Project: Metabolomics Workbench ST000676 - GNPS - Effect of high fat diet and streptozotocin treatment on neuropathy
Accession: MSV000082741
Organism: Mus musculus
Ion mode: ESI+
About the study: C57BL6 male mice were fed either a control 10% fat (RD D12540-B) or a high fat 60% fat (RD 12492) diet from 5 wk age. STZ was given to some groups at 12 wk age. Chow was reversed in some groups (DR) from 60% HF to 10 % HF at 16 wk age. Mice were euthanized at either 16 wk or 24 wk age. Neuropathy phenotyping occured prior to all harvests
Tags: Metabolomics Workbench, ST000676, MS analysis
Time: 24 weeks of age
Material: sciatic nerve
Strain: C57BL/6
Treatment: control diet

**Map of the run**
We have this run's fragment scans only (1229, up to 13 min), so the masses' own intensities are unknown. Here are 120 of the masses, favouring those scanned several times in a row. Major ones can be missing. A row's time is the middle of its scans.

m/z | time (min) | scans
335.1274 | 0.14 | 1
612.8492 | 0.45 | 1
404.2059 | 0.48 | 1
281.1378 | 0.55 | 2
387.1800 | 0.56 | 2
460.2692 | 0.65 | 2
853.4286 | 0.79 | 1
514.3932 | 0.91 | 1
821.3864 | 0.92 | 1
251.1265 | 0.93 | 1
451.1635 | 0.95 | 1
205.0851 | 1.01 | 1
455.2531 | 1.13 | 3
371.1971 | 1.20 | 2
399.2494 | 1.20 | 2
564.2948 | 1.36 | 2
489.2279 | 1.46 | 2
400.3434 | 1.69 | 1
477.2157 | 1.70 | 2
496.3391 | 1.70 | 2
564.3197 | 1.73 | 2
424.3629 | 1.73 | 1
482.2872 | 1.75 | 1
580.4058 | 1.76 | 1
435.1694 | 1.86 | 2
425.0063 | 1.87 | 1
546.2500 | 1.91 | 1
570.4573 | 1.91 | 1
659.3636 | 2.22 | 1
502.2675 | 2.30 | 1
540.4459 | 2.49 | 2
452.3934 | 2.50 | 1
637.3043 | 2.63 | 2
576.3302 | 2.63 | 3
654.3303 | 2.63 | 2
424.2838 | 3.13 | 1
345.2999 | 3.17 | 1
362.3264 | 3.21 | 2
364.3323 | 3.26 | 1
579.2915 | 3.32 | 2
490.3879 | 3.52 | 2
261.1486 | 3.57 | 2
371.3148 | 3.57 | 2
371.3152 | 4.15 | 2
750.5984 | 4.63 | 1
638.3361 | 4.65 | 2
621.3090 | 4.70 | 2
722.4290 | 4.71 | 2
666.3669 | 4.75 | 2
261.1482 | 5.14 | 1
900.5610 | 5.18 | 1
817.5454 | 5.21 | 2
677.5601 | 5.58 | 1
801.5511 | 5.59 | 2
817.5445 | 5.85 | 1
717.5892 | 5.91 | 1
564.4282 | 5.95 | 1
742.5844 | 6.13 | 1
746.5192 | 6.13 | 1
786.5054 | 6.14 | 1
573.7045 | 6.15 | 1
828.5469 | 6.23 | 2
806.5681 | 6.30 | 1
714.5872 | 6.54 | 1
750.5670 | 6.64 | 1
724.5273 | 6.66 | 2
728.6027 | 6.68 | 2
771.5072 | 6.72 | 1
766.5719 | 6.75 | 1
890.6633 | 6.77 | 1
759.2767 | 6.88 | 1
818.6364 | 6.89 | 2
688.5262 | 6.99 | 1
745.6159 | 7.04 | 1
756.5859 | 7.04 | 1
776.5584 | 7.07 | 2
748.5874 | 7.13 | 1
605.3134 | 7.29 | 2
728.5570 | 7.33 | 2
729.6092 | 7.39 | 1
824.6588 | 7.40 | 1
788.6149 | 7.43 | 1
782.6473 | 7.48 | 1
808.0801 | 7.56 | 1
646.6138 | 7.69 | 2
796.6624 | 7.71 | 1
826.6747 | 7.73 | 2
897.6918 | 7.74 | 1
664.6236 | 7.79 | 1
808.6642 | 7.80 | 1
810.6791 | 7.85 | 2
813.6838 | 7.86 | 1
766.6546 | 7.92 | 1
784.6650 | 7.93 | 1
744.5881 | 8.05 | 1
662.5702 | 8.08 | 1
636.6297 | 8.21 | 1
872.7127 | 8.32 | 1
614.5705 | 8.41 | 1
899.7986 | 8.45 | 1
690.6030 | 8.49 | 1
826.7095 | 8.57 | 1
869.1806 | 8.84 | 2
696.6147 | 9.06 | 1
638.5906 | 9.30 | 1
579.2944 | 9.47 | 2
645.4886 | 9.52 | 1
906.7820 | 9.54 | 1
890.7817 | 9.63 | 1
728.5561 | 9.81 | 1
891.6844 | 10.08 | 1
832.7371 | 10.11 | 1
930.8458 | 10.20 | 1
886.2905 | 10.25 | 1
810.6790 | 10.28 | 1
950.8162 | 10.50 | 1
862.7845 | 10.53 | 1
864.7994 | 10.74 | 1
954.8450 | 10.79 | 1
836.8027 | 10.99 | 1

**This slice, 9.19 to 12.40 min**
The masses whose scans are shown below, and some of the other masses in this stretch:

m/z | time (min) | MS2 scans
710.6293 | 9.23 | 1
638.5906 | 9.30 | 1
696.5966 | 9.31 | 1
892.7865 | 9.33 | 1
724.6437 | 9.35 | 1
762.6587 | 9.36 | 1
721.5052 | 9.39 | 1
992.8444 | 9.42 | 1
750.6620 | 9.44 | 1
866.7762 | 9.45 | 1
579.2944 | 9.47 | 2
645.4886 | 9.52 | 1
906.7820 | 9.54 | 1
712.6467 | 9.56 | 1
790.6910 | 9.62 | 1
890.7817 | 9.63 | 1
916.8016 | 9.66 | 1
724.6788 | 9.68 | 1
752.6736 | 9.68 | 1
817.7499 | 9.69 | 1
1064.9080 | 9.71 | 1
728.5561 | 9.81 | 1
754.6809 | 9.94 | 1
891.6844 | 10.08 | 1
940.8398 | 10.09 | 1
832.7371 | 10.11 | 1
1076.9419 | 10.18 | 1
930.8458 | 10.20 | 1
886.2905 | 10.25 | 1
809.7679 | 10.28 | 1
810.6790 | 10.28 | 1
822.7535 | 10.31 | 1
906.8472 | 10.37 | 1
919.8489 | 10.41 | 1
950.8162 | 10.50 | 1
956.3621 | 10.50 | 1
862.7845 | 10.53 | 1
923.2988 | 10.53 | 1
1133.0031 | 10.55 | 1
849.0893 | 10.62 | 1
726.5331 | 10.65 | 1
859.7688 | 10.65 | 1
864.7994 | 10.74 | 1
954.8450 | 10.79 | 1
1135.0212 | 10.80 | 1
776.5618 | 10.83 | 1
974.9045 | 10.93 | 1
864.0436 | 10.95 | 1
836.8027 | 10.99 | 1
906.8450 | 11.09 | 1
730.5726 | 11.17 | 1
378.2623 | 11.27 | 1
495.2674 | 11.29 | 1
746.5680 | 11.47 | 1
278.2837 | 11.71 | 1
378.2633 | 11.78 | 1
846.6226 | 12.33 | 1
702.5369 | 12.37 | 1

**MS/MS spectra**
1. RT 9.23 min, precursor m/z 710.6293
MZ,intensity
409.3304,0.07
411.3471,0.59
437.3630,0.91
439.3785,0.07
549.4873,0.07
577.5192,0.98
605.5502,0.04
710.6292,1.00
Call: triacylglycerol; TG 40:1; C43H80O6; [M+NH4]+. Only the total of carbons and double bonds is known.
Assigned peaks: 710.6292: precursor; 577.5192: C37H69O4+; 549.4873: C35H65O4+; 439.3785: C27H51O4+; 437.3630: C27H49O4+; 411.3471: C25H47O4+; 409.3304: C25H45O4+

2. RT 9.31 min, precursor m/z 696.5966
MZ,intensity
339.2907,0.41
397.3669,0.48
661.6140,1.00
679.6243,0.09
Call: Tentative composition C45H78NO4+. A better scan would help confirm this.

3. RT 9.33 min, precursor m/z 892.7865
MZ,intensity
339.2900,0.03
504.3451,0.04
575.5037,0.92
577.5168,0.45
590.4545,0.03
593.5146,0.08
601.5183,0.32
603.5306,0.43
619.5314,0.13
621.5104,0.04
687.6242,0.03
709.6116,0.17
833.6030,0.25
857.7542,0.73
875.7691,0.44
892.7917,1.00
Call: C55H106NO7+; most likely C55H102O7 as [M+NH4]+. No structure assigned. (p = 0.97). Class: Glycerolipids.
Assigned peaks: 892.7917: precursor; 875.7691: C55H103O7+ (NH3 lost); 857.7542: C55H101O6+ (H2O + NH3 lost); 621.5104: C38H69O6+; 619.5314: C39H71O5+; 603.5306: C39H71O4+; 593.5146: C37H69O5+; 577.5168: C37H69O4+; 575.5037: C37H67O4+

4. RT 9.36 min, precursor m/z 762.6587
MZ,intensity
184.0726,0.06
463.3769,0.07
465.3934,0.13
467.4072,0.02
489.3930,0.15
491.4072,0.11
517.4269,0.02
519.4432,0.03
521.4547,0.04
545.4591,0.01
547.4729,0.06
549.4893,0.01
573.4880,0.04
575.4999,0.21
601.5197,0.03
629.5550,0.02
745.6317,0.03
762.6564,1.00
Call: Level 3: TG 44:3 | C47H84O6 | [M+NH4]+. Only the total of carbons and double bonds is known.
Assigned peaks: 762.6564: precursor; 745.6317: C47H85O6+ (NH3 lost); 601.5197: C39H69O4+; 575.4999: C37H67O4+; 573.4880: C37H65O4+; 549.4893: C35H65O4+; 547.4729: C35H63O4+; 545.4591: C35H61O4+; 521.4547: C33H61O4+; 519.4432: C33H59O4+; 517.4269: C33H57O4+; 491.4072: C31H55O4+; 489.3930: C31H53O4+; 467.4072: C29H55O4+; 465.3934: C29H53O4+; 463.3769: C29H51O4+

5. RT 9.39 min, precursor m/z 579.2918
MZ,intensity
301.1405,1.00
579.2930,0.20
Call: Tentative composition C32H44NaO8+. A better scan would help confirm this. (p = 0.82).
Assigned peaks: 579.2930: precursor; 301.1405: C16H22NaO4+

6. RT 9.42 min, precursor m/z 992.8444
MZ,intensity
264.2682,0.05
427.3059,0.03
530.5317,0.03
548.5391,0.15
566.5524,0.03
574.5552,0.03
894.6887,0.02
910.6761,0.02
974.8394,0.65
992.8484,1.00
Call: C60H114NO9+; most likely C60H113NO9 as [M+H]+. No structure assigned. (p = 0.98). Class: Sphingolipids.
Assigned peaks: 992.8484: precursor; 974.8394: C60H112NO8+ (H2O lost); 574.5552: C38H72NO2+; 566.5524: C36H72NO3+; 548.5391: C36H70NO2+; 264.2682: C18H34N+
Chance of each structure for C60H113NO9 [M+H]+: CCCCCCCCC=CCCCCCCCC(=O)OCC1OC(OCC(NC(=O)CCCCCCCCCCCCCCCCC)C(O)C=CCCCCCCCCCCCCC)C(O)C(O)C1O (in silico) (0.09); CCCCCCC=CCCCCCCCCCC(=O)OC1C(OCC(NC(=O)CCCCCCCCCCCCCCCCC)C(O)C=CCCCCCCCCCCCCC)OC(CO)C(O)C1O (in silico) (0.06); other (0.85)

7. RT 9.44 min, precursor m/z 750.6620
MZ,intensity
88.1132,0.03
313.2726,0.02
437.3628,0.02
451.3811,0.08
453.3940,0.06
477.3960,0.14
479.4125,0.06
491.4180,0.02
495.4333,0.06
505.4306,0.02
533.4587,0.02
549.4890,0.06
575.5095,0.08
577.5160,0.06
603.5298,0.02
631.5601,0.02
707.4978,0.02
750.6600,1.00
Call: Composition C46H88NO6+; not identified further. (p = 0.91). Class: Glycerolipids. A better scan would help confirm this.
Assigned peaks: 750.6600: precursor; 603.5298: C39H71O4+; 577.5160: C37H69O4+; 549.4890: C35H65O4+; 533.4587: C34H61O4+; 479.4125: C30H55O4+; 477.3960: C30H53O4+; 453.3940: C28H53O4+; 451.3811: C28H51O4+; 437.3628: C27H49O4+; 313.2726: C19H37O3+

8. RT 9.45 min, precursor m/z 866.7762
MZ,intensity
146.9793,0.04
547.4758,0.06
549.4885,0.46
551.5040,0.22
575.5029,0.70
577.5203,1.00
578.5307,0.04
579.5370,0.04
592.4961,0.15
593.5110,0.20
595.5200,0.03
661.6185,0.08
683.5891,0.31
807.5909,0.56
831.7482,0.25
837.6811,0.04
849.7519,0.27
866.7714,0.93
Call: C53H104NO7+; most likely C53H100O7 as [M+NH4]+. No structure assigned. (p = 0.94). Class: Glycerolipids.
Assigned peaks: 866.7714: precursor; 849.7519: C53H101O7+ (NH3 lost); 831.7482: C53H99O6+ (H2O + NH3 lost); 593.5110: C37H69O5+; 577.5203: C37H69O4+; 551.5040: C35H67O4+; 549.4885: C35H65O4+

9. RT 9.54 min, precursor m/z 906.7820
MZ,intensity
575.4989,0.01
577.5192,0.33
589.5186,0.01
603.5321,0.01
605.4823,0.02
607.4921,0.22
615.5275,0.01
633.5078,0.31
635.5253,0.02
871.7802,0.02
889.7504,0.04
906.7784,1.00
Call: Tentative composition C55H104NO8+.
Assigned peaks: 906.7784: precursor; 889.7504: C55H101O8+ (NH3 lost); 635.5253: C39H71O6+; 633.5078: C39H69O6+; 607.4921: C37H67O6+; 577.5192: C37H69O4+; 575.4989: C37H67O4+

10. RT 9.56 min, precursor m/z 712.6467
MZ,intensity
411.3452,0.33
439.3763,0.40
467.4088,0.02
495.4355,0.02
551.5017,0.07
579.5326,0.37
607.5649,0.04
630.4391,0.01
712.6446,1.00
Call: Level 3: TG 40:0 | C43H82O6 | [M+NH4]+.
Assigned peaks: 712.6446: precursor; 607.5649: C39H75O4+; 579.5326: C37H71O4+; 551.5017: C35H67O4+; 439.3763: C27H51O4+; 411.3452: C25H47O4+

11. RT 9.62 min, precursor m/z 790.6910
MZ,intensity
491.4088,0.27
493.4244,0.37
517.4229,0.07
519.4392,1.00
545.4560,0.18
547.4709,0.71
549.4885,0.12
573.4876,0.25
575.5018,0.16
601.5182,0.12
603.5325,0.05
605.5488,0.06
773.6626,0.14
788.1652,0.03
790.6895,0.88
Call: Level 3: TG 46:3 | C49H88O6 | [M+NH4]+. Sum composition; the individual chains are not resolved.
Assigned peaks: 790.6895: precursor; 773.6626: C49H89O6+ (NH3 lost); 605.5488: C39H73O4+; 603.5325: C39H71O4+; 601.5182: C39H69O4+; 575.5018: C37H67O4+; 573.4876: C37H65O4+; 549.4885: C35H65O4+; 547.4709: C35H63O4+; 545.4560: C35H61O4+; 519.4392: C33H59O4+; 517.4229: C33H57O4+; 493.4244: C31H57O4+; 491.4088: C31H55O4+

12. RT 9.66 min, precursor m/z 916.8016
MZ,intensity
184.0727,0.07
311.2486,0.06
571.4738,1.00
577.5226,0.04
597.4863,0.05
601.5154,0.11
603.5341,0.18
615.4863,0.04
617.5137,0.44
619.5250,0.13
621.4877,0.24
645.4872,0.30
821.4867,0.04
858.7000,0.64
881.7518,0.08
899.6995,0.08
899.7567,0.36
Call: C57H106NO7+; most likely C57H102O7 as [M+NH4]+. No structure assigned. (p = 0.90). Class: Glycerolipids.
Assigned peaks: 881.7518: C57H101O6+ (H2O + NH3 lost); 619.5250: C39H71O5+; 617.5137: C39H69O5+; 603.5341: C39H71O4+; 601.5154: C39H69O4+; 571.4738: C37H63O4+

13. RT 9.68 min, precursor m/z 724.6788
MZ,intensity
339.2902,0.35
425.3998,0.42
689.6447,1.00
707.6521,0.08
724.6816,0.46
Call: C45H90NO5+; most likely C45H86O5 as [M+NH4]+. No structure assigned. (p = 1.00). Class: Glycerolipids.
Assigned peaks: 724.6816: precursor; 707.6521: C45H87O5+ (NH3 lost); 689.6447: C45H85O4+ (H2O + NH3 lost); 425.3998: C27H53O3+; 339.2902: C21H39O3+

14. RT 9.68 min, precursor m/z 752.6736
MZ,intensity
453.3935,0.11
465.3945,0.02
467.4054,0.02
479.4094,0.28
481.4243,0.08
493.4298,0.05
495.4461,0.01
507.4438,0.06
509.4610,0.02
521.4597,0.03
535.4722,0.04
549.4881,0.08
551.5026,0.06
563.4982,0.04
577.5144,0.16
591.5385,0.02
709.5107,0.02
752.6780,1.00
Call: [M+NH4]+ of TG 43:1, C46H86O6 (rule-based lipid annotation).
Assigned peaks: 752.6780: precursor; 591.5385: C38H71O4+; 577.5144: C37H69O4+; 551.5026: C35H67O4+; 549.4881: C35H65O4+; 535.4722: C34H63O4+; 521.4597: C33H61O4+; 507.4438: C32H59O4+; 481.4243: C30H57O4+; 479.4094: C30H55O4+; 467.4054: C29H55O4+; 465.3945: C29H53O4+; 453.3935: C28H53O4+

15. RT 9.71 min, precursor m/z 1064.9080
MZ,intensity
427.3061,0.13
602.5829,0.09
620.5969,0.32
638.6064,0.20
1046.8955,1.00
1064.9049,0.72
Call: C64H122NO10+; most likely C64H121NO10 as [M+H]+. No structure assigned. (p = 0.98). Class: Sphingolipids.
Assigned peaks: 1064.9049: precursor; 1046.8955: C64H120NO9+ (H2O lost); 638.6064: C40H80NO4+; 620.5969: C40H78NO3+; 602.5829: C40H76NO2+; 427.3061: C24H43O6+
Chance of each structure for C64H121NO10 [M+H]+: CCCCCCC=CCCCCCCCCCC(=O)OC1C(OCC(NC(=O)C(O)CCCCCCCCCCCCCCCCCCCC)C(O)C=CCCCCCCCCCCCCC)OC(CO)C(O)C1O (0.29); other (0.71)

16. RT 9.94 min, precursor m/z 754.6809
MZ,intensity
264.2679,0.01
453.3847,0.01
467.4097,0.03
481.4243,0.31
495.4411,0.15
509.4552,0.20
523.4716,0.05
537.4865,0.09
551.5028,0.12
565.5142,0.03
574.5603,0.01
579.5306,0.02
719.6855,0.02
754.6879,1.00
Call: Ranked ion formulas (unconfirmed): C46H93NO4P+, score 0.11.

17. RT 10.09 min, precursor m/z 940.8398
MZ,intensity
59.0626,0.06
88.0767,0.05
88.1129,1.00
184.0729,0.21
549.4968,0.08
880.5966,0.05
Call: Tentative composition C60H110NO6+. A better scan would help confirm this. (p = 0.72)

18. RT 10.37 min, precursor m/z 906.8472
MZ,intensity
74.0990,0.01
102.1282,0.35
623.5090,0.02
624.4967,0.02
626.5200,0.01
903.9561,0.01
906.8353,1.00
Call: Tentative composition C57H112NO6+. (p = 0.84) Class: Glycerolipids.

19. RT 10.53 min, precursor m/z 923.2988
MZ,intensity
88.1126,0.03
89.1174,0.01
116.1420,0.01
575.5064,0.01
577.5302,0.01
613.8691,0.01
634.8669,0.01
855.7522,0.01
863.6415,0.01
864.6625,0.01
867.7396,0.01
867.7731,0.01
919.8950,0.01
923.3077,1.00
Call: Low-mass fragments fit 116.1420 C7H18N+, 88.1126 C5H14N+.

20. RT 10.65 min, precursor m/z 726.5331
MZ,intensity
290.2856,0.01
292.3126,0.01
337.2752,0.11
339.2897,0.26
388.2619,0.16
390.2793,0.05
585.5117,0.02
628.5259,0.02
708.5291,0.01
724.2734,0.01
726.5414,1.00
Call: Ranked ion formulas (unconfirmed): C44H72NO7+, score 0.08.

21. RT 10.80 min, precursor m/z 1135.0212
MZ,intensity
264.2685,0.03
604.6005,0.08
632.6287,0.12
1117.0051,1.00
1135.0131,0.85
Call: C70H136NO9+; most likely C70H135NO9 as [M+H]+. No structure assigned. (p = 0.85). Class: Sphingolipids.
Assigned peaks: 1135.0131: precursor; 1117.0051: C70H134NO8+ (H2O lost); 632.6287: C42H82NO2+
Chance of each structure for C70H135NO9 [M+H]+: CCCCCCCCCCCCCC=CC(O)C(COC1OC(CO)C(O)C(O)C1OC(=O)CCCCCCCCCCCCCCCCCCCCC)NC(=O)CCCCCCCCCCCCCCCCCCCCCCC (in silico) (0.10); other (0.90)

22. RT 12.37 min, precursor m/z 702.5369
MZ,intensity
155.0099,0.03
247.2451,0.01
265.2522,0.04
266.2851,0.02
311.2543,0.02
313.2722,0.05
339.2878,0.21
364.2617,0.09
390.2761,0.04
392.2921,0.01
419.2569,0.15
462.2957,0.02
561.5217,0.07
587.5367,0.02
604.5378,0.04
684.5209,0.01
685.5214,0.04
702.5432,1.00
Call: Tentative composition C39H77NO7P+. A better scan would help confirm this. (p = 0.57).
Assigned peaks: 702.5432: precursor; 604.5378: C35H75NO4P+ (C4H2O3 lost); 561.5217: C37H69O3+; 462.2957: C23H45NO6P+; 419.2569: C21H40O6P+; 392.2921: C20H43NO4P+; 390.2761: C20H41NO4P+; 339.2878: C21H39O3+; 313.2722: C19H37O3+; 266.2851: C18H36N+; 265.2522: C18H33O+; 155.0099: C3H8O5P+

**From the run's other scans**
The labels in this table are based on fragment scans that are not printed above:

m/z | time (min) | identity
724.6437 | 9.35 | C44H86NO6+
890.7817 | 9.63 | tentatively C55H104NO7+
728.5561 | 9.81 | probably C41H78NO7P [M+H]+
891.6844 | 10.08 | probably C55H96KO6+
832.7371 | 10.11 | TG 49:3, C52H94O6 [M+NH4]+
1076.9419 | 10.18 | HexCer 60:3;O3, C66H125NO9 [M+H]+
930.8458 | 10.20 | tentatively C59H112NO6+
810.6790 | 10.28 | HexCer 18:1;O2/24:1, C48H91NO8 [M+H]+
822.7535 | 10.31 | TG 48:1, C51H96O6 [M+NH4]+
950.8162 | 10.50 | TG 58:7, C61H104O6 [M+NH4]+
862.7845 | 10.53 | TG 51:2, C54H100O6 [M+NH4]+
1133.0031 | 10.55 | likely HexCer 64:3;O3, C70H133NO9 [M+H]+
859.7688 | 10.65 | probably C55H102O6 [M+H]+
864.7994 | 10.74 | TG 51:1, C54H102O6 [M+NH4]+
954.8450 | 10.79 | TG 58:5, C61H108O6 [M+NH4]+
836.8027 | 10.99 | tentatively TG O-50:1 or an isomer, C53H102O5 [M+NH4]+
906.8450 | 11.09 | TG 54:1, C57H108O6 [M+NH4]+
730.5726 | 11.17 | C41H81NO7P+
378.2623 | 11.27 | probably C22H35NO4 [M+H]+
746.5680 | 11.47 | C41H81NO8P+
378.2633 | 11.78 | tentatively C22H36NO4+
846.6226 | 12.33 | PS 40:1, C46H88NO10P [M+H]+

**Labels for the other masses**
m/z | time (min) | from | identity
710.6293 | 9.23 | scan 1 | TG 40:1, C43H80O6 [M+NH4]+
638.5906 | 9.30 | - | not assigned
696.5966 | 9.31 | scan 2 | tentatively C45H78NO4+
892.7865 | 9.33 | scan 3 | probably C55H102O7 [M+NH4]+
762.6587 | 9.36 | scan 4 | TG 44:3, C47H84O6 [M+NH4]+
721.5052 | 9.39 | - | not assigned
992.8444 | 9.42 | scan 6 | probably C60H113NO9 [M+H]+
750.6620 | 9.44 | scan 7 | probably C46H88NO6+
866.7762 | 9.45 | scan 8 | probably C53H100O7 [M+NH4]+
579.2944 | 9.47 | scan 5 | tentatively C32H44NaO8+
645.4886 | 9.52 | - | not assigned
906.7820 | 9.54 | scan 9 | tentatively C55H104NO8+
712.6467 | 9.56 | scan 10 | TG 40:0, C43H82O6 [M+NH4]+
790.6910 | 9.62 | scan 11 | TG 46:3, C49H88O6 [M+NH4]+
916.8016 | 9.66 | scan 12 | probably C57H102O7 [M+NH4]+
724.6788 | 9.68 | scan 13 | probably C45H86O5 [M+NH4]+
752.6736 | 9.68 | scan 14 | TG 43:1, C46H86O6 [M+NH4]+
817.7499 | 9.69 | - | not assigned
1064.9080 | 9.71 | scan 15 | probably C64H121NO10 [M+H]+
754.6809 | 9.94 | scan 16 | not assigned
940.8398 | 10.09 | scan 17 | tentatively C60H110NO6+
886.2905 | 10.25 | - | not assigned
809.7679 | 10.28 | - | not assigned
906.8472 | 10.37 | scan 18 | tentatively C57H112NO6+
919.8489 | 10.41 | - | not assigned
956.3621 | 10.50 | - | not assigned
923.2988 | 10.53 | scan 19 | not assigned
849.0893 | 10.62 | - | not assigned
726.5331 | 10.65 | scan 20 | not assigned
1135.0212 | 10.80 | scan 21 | probably C70H135NO9 [M+H]+
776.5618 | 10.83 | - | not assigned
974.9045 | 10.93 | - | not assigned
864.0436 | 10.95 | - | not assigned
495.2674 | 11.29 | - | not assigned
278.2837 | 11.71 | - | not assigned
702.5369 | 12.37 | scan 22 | tentatively C39H77NO7P+